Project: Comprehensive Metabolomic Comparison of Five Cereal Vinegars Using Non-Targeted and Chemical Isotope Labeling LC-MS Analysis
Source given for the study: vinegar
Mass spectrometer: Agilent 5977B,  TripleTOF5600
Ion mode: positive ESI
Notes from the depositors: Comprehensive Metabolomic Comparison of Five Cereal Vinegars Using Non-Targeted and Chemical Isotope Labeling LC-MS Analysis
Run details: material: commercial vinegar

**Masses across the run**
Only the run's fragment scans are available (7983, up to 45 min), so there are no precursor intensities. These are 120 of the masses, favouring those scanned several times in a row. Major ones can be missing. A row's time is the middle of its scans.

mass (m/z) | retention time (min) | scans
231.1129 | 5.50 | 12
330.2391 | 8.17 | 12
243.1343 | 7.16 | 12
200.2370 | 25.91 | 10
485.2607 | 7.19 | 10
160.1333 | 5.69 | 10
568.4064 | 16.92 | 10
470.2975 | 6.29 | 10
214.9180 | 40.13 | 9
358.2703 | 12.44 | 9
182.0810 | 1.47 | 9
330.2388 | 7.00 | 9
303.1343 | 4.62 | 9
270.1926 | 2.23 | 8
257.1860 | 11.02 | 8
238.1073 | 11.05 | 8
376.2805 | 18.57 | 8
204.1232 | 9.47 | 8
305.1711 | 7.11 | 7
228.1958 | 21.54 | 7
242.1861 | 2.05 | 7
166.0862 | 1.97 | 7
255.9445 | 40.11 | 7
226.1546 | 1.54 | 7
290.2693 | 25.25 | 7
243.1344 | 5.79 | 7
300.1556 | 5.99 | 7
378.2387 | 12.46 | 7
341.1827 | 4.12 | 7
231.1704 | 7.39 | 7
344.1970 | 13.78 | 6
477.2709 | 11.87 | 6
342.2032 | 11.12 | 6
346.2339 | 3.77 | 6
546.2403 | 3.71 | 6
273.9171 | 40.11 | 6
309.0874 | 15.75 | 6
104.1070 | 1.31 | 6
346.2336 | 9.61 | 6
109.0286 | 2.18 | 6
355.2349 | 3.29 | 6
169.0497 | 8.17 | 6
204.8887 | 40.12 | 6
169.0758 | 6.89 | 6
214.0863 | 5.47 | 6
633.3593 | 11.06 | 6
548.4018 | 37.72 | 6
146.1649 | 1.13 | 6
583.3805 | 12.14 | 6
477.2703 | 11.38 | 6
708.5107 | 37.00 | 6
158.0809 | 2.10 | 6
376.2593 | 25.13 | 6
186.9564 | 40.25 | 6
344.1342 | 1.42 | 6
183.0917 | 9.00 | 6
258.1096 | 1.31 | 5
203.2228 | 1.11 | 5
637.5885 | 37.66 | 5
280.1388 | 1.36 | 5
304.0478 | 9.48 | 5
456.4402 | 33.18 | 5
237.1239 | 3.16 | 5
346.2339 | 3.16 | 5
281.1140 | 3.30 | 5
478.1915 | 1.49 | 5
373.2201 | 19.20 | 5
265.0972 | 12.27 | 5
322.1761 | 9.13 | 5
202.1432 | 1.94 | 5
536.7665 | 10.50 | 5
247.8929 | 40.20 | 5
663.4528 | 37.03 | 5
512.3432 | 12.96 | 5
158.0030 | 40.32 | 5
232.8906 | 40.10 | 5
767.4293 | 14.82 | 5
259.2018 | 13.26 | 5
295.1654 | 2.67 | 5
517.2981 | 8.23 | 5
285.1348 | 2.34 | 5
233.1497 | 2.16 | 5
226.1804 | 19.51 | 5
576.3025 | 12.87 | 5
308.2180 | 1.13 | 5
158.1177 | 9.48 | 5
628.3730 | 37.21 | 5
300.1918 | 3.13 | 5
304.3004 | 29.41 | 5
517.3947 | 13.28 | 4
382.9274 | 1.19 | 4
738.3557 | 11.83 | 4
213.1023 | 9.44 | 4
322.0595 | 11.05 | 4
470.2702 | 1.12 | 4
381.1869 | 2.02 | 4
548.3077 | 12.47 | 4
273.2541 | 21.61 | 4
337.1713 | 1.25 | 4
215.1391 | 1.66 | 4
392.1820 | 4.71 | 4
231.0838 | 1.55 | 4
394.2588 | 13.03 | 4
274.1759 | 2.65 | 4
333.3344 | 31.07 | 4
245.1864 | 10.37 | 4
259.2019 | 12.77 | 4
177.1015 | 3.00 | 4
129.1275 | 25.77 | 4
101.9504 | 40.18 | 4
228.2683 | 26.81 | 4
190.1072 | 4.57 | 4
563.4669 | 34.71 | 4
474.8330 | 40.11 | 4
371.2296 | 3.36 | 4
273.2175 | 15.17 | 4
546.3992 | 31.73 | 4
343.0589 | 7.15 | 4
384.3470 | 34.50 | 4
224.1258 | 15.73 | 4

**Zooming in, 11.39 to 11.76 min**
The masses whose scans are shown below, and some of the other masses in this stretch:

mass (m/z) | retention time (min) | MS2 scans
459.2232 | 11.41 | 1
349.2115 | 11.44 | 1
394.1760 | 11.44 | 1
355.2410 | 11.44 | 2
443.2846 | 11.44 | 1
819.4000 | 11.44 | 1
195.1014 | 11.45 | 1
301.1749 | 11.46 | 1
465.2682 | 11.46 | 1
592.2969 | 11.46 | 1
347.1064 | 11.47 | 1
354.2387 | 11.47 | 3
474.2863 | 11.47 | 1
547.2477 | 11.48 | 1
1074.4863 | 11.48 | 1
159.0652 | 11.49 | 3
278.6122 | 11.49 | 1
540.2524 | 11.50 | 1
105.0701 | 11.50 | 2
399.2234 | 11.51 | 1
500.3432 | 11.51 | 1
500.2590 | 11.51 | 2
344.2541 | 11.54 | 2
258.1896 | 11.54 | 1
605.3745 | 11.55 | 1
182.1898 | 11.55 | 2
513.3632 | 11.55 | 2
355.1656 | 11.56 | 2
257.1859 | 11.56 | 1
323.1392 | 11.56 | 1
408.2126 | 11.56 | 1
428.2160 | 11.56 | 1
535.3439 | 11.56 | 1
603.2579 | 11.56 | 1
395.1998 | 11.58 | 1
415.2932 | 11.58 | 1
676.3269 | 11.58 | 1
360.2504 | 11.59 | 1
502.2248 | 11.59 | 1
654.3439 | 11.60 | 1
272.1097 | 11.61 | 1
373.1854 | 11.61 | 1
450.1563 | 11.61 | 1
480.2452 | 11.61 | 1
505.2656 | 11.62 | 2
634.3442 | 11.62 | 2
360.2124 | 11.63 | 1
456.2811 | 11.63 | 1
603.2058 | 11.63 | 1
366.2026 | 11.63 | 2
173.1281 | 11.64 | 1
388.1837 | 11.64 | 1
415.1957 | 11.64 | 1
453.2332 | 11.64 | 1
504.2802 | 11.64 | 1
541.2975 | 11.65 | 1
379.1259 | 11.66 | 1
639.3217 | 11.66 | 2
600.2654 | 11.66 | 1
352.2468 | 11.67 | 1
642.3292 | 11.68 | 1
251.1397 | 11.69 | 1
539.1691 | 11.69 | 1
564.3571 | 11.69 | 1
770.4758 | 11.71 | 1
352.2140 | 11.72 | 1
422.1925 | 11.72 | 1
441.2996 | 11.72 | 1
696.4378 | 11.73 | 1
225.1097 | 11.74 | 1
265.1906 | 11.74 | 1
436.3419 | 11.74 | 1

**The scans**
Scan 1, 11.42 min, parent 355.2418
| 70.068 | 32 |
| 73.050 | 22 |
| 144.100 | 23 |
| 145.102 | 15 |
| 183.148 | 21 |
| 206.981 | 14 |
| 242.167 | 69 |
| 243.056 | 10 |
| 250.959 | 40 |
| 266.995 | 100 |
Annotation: The ion is C18H32N3O4+. The selected precursor is its M+1 isotope peak.

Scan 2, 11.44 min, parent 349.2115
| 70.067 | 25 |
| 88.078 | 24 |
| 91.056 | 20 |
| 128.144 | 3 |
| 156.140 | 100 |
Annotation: Likely formula C19H28N2O4 ([M+H]+, ion C19H29N2O4+).
Annotated peaks:
156.140: C9H18NO+

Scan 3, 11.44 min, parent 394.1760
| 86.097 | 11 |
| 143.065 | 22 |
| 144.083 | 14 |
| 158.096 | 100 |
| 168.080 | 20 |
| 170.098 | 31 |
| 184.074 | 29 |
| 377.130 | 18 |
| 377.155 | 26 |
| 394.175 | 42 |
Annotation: Likely formula C22H23N3O4 ([M+H]+, ion C22H24N3O4+).
Annotated peaks:
86.097: C5H12N+
158.096: C11H12N+
168.080: C12H10N+
394.175: C22H24N3O4+ precursor

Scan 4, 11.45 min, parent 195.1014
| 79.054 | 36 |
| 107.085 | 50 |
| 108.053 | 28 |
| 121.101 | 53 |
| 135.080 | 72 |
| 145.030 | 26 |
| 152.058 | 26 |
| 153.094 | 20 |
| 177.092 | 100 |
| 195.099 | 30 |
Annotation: Likely formula C11H14O3 ([M+H]+, ion C11H15O3+).
Annotated peaks:
79.054: C6H7+
107.085: C8H11+ (loss of C3H4O3)
121.101: C9H13+ (loss of C2H2O3)
135.080: C9H11O+ (loss of C2H4O2)
177.092: C11H13O2+ (loss of H2O)

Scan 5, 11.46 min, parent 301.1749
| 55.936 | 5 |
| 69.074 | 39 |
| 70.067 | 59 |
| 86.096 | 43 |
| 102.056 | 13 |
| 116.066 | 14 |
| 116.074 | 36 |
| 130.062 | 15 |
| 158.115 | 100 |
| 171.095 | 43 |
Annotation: Tentative composition C14H25N2O5+. Some main peaks are unassigned, so the spectrum may be mixed.

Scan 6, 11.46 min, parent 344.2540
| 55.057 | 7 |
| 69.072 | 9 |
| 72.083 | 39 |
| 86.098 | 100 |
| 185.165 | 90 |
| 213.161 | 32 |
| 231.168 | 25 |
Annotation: Tentative composition C17H34N3O4+. This spectrum alone may not be enough to confirm it.

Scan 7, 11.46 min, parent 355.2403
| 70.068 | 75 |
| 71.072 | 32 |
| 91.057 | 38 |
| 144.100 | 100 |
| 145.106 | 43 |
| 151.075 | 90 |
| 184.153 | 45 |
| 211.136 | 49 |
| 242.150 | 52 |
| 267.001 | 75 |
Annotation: Tentative composition C18H32N3O4+. The selected precursor is its M+1 isotope peak.

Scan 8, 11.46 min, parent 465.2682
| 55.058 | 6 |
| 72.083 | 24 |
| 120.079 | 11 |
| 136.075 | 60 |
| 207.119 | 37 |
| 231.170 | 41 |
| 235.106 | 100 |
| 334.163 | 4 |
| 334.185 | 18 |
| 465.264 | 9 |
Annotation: Likely formula C23H36N4O6 ([M+H]+, ion C23H37N4O6+).
Annotated peaks:
136.075: C8H10NO+
207.119: C16H15+
231.170: C11H23N2O3+

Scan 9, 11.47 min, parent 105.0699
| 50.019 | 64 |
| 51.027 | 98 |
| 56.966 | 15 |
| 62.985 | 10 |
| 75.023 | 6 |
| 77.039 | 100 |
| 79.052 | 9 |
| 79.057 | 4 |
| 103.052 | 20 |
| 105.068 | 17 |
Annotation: The ion is C8H9+. This scan alone may not settle the call. Some main peaks are unassigned, so the spectrum may be mixed.

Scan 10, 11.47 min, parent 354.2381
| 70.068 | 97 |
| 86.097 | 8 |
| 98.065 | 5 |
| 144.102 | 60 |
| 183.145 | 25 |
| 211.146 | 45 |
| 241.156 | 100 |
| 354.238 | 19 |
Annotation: Likely formula C18H31N3O4 ([M+H]+, ion C18H32N3O4+).
Annotated peaks:
86.097: C5H12N+
144.102: C7H14NO2+
211.146: C11H19N2O2+
241.156: C12H21N2O3+
354.238: C18H32N3O4+ precursor

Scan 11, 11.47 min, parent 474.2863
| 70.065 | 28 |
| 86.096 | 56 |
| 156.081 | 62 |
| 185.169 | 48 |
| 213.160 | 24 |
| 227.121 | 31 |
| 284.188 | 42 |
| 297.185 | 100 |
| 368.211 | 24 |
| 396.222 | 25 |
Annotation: Small ions: 156.081 C11H10N+, 86.096 C5H12N+, 70.065 C4H8N+. Possible markers: 86.096 (leucine or isoleucine immonium), 70.065 (proline immonium).

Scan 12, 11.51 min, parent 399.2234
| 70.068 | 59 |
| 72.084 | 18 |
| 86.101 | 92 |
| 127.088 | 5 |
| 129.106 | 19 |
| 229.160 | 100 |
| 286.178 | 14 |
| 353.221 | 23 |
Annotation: Tentative composition C18H31N4O6+. This spectrum alone may not be enough to confirm it.

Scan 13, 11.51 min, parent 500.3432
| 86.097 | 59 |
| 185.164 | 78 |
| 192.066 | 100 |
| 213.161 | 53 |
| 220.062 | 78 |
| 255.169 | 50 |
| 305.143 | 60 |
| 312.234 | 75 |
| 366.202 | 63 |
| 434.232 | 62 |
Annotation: Likely formula C24H45N5O6 ([M+H]+, ion C24H46N5O6+). This scan alone may not settle the call.
Annotated peaks:
86.097: C5H12N+
192.066: C10H10NO3+
213.161: C11H21N2O2+
312.234: C21H30NO+

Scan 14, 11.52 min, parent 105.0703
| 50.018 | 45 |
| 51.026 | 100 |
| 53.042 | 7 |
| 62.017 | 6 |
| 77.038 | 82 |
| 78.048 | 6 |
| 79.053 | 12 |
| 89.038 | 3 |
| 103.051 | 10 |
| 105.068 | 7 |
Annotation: The ion is C8H9+. This scan alone may not settle the call. Some main peaks are unassigned, so the spectrum may be mixed.

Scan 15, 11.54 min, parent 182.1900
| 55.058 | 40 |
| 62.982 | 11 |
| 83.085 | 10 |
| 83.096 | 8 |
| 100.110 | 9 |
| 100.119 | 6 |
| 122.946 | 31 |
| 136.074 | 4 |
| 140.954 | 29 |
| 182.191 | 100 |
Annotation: The ion is C12H24N+. Some main peaks are unassigned, so the spectrum may be mixed.

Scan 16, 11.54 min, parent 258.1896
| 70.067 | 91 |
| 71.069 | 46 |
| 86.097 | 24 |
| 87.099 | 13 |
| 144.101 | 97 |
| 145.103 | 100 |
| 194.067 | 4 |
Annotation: The ion is C13H25N2O3+. The selected precursor is its M+1 isotope peak.

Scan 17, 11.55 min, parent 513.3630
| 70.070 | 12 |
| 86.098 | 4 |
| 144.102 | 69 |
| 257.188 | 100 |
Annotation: Tentative composition C26H49N4O6+.
Annotated peaks:
144.102: C7H14NO2+

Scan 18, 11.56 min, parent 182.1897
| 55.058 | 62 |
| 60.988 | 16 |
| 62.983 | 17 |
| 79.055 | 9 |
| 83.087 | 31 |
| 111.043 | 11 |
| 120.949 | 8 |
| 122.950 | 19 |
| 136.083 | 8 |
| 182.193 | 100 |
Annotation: Unknown.

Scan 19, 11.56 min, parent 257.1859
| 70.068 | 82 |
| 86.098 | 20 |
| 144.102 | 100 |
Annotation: Likely formula C13H24N2O3 ([M+H]+, ion C13H25N2O3+).
Chance of each structure for C13H24N2O3 [M+H]+:
45% CCOC(=O)C1CCCN1C(=O)C(N)C(C)CC
55% not listed
Annotated peaks:
86.098: C5H12N+
144.102: C7H14NO2+

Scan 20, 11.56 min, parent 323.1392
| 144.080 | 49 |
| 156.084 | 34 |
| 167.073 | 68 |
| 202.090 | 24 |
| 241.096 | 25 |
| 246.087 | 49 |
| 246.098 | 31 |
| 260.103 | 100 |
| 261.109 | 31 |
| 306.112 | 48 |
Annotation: Tentative composition C19H19N2O3+. Some main peaks are unassigned, so the spectrum may be mixed.

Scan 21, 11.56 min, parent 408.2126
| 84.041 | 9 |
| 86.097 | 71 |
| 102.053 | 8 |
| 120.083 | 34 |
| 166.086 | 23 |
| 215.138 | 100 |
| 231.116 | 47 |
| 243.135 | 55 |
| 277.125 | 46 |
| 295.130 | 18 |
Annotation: The ion is C20H30N3O6+.
Annotated peaks:
86.097: C5H12N+
166.086: C9H12NO2+
231.116: C18H15+
243.135: C11H19N2O4+
295.130: C14H19N2O5+

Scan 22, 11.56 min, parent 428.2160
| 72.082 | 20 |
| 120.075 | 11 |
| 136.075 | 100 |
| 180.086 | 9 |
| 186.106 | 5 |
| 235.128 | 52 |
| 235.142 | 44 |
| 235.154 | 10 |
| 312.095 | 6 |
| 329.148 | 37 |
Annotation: Tentative composition C23H30N3O5+.
Chance of each structure for C23H29N3O5 [M+H]+:
46% Tyr-Val-Phe, CC(C)C(NC(=O)C(N)Cc1ccc(O)cc1)C(=O)NC(Cc1ccccc1)C(=O)O
54% not listed
Annotated peaks:
72.082: C4H10N+
136.075: C8H10NO+
180.086: C6H14NO5+
235.128: C9H19N2O5+
235.154: C11H23O5+
329.148: C18H21N2O4+ (loss of C5H9NO)

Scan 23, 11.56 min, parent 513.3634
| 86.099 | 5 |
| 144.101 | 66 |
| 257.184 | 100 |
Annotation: Appears at about the same time as scan 19, and the two masses fit one molecule, C13H24N2O3, as [M+H]+ there and [2M+H]+ here. The ion is then C26H49N4O6+.

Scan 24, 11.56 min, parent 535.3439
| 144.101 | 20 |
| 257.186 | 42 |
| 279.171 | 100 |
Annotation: Appears at about the same time as scan 19, and the two masses fit one molecule, C13H24N2O3, as [M+H]+ there and [2M+Na]+ here. That would make the ion C26H48N4NaO6+.

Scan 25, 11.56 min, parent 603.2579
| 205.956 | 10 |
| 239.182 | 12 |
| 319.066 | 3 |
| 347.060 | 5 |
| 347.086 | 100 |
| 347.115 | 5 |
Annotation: Tentative composition C29H36N6NaO7+. Another ion of the same compound would help confirm this.
Annotated peaks:
239.182: C7H23N6O3+
347.060: C12H12N4NaO7+

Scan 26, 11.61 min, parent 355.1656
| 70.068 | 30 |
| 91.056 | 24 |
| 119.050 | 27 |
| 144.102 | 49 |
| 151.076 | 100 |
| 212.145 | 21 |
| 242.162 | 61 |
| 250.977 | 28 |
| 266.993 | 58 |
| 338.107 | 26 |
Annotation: Tentative composition C20H23N2O4+.

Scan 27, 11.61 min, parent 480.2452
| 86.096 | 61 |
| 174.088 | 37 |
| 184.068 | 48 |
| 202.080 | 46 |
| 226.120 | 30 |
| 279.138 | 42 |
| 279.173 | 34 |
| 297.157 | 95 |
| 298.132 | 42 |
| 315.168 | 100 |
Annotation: Small ions: 86.096 C5H12N+. Possible markers: 86.096 (leucine or isoleucine immonium).

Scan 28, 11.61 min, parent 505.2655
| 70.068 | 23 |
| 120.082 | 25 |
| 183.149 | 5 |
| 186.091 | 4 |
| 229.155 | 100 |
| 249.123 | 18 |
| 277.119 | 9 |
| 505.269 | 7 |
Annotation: Likely formula C25H36N4O7 ([M+H]+, ion C25H37N4O7+).
Annotated peaks:
120.082: C8H10N+
183.149: C10H19N2O+
186.091: C12H12NO+
229.155: C11H21N2O3+
249.123: C13H17N2O3+
277.119: C14H17N2O4+
505.269: C25H37N4O7+ precursor

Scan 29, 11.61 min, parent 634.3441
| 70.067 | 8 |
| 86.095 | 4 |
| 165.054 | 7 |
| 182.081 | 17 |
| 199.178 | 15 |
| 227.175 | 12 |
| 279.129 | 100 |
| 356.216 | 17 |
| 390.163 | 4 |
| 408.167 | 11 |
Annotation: Tentative composition C31H48N5O9+.
Annotated peaks:
165.054: C9H9O3+
182.081: C9H12NO3+
227.175: C12H23N2O2+
279.129: C9H19N4O6+
356.216: C12H30N5O7+
390.163: C14H24N5O8+
408.167: C20H26NO8+

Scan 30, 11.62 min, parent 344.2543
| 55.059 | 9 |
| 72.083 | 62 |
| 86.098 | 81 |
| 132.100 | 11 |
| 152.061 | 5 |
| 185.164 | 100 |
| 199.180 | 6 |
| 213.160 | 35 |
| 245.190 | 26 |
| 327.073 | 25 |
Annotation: Tentative composition C17H34N3O4+. Another ion of the same compound would help confirm this. Some main peaks are unassigned, so the spectrum may be mixed.

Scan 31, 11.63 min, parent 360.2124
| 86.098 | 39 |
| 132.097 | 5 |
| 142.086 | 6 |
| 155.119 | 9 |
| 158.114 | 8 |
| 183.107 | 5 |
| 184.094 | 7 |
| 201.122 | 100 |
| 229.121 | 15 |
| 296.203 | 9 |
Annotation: The ion is C16H30N3O6+. This scan alone may not settle the call.

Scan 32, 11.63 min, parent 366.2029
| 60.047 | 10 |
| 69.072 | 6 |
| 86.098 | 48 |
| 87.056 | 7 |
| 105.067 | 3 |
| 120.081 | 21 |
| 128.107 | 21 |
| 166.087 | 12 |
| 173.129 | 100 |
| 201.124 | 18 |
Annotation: Tentatively Ser-Leu-Phe, CC(C)CC(NC(=O)C(N)CO)C(=O)NC(Cc1ccccc1)C(=O)O or a related isomer (C18H27N3O5, [M+H]+).
Chance of each structure for C18H27N3O5 [M+H]+:
26% Ser-Leu-Phe, CC(C)CC(NC(=O)C(N)CO)C(=O)NC(Cc1ccccc1)C(=O)O
7% Ser-Ile-Phe, CCC(C)C(NC(=O)C(N)CO)C(=O)NC(Cc1ccccc1)C(=O)O
67% not listed
Annotated peaks:
87.056: C3H7N2O+
120.081: C8H10N+
128.107: C7H14NO+
166.087: C9H12NO2+
173.129: C8H17N2O2+
201.124: C9H17N2O3+

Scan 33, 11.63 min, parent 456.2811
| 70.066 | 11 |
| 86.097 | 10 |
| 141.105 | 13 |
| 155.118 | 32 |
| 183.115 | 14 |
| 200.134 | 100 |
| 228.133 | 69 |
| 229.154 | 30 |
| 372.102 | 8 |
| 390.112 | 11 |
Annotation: Tentative composition C21H38N5O6+. This spectrum alone may not be enough to confirm it.

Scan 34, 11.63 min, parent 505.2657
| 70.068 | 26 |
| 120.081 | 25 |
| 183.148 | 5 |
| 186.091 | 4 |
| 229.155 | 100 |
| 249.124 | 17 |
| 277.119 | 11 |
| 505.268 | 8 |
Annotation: Likely formula C25H36N4O7 ([M+H]+, ion C25H37N4O7+).
Annotated peaks:
120.081: C8H10N+
183.148: C10H19N2O+
186.091: C12H12NO+
229.155: C11H21N2O3+
249.124: C13H17N2O3+
277.119: C14H17N2O4+
505.268: C25H37N4O7+ precursor

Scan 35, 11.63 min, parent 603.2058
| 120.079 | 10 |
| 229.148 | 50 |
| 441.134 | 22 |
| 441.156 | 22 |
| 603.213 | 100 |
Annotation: Precursor loses C6H10O5 to 441.156. Candidate ion formulas, none certain: C34H37O6P2+ 0.13.

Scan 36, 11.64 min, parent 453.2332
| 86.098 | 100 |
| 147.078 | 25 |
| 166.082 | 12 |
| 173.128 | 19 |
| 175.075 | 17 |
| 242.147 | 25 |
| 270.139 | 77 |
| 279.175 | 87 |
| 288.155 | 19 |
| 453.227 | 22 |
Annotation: Tentative composition C21H33N4O7+.

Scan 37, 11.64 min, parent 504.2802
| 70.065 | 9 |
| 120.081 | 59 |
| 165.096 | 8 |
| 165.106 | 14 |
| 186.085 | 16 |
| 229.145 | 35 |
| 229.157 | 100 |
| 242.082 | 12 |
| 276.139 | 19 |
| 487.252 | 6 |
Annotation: Likely formula C25H37N5O6 ([M+H]+, ion C25H38N5O6+).
Annotated peaks:
70.065: C4H8N+
120.081: C8H10N+
229.157: C14H19N3+•
242.082: C14H12NO3+
276.139: C19H18NO+

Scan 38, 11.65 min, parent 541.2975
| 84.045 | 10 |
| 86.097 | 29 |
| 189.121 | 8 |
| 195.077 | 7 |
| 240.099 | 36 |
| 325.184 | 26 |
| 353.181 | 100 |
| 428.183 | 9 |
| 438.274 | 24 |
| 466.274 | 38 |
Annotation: Likely formula C24H40N6O8 ([M+H]+, ion C24H41N6O8+).
Annotated peaks:
84.045: C4H6NO+
86.097: C5H12N+
195.077: C9H11N2O3+
240.099: C10H14N3O4+
325.184: C10H25N6O6+
438.274: C21H36N5O5+

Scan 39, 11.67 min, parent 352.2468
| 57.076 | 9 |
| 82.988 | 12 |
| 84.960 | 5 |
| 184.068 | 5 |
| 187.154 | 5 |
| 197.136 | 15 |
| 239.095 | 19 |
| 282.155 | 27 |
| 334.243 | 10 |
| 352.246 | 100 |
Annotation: Tentative composition C20H34NO4+. This scan alone may not settle the call.

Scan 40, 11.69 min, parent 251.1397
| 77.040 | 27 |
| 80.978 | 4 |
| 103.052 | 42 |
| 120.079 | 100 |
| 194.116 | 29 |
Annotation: Likely formula C13H18N2O3 ([M+H]+, ion C13H19N2O3+). Likely class: Carboxylic acids and derivatives.
Chance of each structure for C13H18N2O3 [M+H]+:
8% 3-phenyl-2-(propan-2-ylcarbamoylamino)propanoic acid, CC(C)NC(=O)NC(Cc1ccccc1)C(=O)O
7% 3-phenyl-2-(propylcarbamoylamino)propanoic acid, CCCNC(=O)NC(Cc1ccccc1)C(=O)O (in silico)
6% ethyl 2-(methylcarbamoylamino)-3-phenylpropanoate, CCOC(=O)C(Cc1ccccc1)NC(=O)NC
79% not listed
Annotated peaks:
77.040: C6H5+

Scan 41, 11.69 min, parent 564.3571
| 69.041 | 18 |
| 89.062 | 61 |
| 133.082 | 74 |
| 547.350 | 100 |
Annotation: Tentative composition C24H54NO13+.

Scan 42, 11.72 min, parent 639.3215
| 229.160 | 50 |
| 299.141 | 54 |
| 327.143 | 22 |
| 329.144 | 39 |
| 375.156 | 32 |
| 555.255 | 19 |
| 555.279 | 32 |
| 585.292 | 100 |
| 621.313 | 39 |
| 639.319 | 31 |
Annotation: Precursor loses H2O to 621.313, 3 H2O to 585.292.

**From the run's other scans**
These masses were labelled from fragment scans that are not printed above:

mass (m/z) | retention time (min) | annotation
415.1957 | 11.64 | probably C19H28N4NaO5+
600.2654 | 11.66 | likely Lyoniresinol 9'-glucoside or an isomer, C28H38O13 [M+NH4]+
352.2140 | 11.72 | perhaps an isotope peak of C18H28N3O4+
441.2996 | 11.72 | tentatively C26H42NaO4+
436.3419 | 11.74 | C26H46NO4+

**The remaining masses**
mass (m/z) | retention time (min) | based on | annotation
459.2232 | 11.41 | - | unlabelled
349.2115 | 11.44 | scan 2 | probably C19H28N2O4 [M+H]+
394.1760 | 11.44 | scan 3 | probably C22H23N3O4 [M+H]+
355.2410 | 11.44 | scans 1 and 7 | perhaps an isotope peak of C18H32N3O4+
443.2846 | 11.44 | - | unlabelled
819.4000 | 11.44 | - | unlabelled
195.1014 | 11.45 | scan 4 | probably C11H14O3 [M+H]+
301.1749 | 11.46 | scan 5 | tentatively C14H25N2O5+ (the spectrum may be mixed)
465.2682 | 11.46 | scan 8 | probably C23H36N4O6 [M+H]+
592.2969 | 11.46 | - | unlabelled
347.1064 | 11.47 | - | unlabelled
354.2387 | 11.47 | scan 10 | probably C18H31N3O4 [M+H]+
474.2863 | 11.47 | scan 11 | unlabelled
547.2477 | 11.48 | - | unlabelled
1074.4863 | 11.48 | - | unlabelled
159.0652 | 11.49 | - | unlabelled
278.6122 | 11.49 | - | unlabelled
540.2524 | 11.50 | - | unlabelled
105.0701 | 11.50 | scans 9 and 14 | probably C8H9+ (the spectrum may be mixed)
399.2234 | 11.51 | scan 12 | tentatively C18H31N4O6+
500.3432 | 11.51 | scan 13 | probably C24H45N5O6 [M+H]+
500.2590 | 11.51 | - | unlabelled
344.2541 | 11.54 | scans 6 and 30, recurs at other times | tentatively C17H34N3O4+ (perhaps background, or a peak's tail)
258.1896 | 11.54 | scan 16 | perhaps an isotope peak of C13H25N2O3+
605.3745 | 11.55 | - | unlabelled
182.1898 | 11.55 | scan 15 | probably C12H24N+ (the spectrum may be mixed)
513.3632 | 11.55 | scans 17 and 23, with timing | probably [2M+H]+ of the molecule that gives 257.1859 (C13H24N2O3)
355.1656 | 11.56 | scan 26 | tentatively C20H23N2O4+
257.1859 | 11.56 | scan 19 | probably C13H24N2O3 [M+H]+
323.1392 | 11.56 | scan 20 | tentatively C19H19N2O3+ (the spectrum may be mixed)
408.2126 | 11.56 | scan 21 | C20H30N3O6+
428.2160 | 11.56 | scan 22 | tentatively C23H30N3O5+
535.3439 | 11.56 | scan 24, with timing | probably [2M+Na]+ of the molecule that gives 257.1859 (C13H24N2O3)
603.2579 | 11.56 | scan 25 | tentatively C29H36N6NaO7+
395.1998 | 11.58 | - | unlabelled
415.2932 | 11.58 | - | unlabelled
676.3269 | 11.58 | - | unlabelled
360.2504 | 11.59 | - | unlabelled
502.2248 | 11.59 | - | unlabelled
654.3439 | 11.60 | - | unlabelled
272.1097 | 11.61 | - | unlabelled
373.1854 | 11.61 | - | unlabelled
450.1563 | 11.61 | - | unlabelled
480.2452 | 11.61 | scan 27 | unlabelled
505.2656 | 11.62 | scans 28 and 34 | probably C25H36N4O7 [M+H]+
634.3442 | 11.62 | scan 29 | tentatively C31H48N5O9+
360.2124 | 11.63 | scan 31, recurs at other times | probably C16H30N3O6+ (perhaps background, or a peak's tail)
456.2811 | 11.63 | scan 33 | tentatively C21H38N5O6+
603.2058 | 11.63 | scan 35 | unlabelled
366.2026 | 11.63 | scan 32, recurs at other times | tentatively Ser-Leu-Phe or an isomer, C18H27N3O5 [M+H]+ (perhaps background, or a peak's tail)
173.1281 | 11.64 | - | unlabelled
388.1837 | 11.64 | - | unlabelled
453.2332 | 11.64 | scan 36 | tentatively C21H33N4O7+
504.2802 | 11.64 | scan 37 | probably C25H37N5O6 [M+H]+
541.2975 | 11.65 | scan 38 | probably C24H40N6O8 [M+H]+
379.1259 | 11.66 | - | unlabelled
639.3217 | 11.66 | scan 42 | unlabelled
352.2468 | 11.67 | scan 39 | tentatively C20H34NO4+
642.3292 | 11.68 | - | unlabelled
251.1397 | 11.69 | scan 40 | probably C13H18N2O3 [M+H]+
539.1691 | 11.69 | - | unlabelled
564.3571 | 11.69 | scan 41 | tentatively C24H54NO13+
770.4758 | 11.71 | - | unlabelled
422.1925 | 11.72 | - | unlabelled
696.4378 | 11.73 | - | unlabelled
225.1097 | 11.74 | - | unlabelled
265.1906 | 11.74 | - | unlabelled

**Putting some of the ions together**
- At 11.56 min, 3 masses probably come from one molecule, C13H24N2O3: 257.1859 [M+H]+, 513.3632 [2M+H]+ and 535.3439 [2M+Na]+.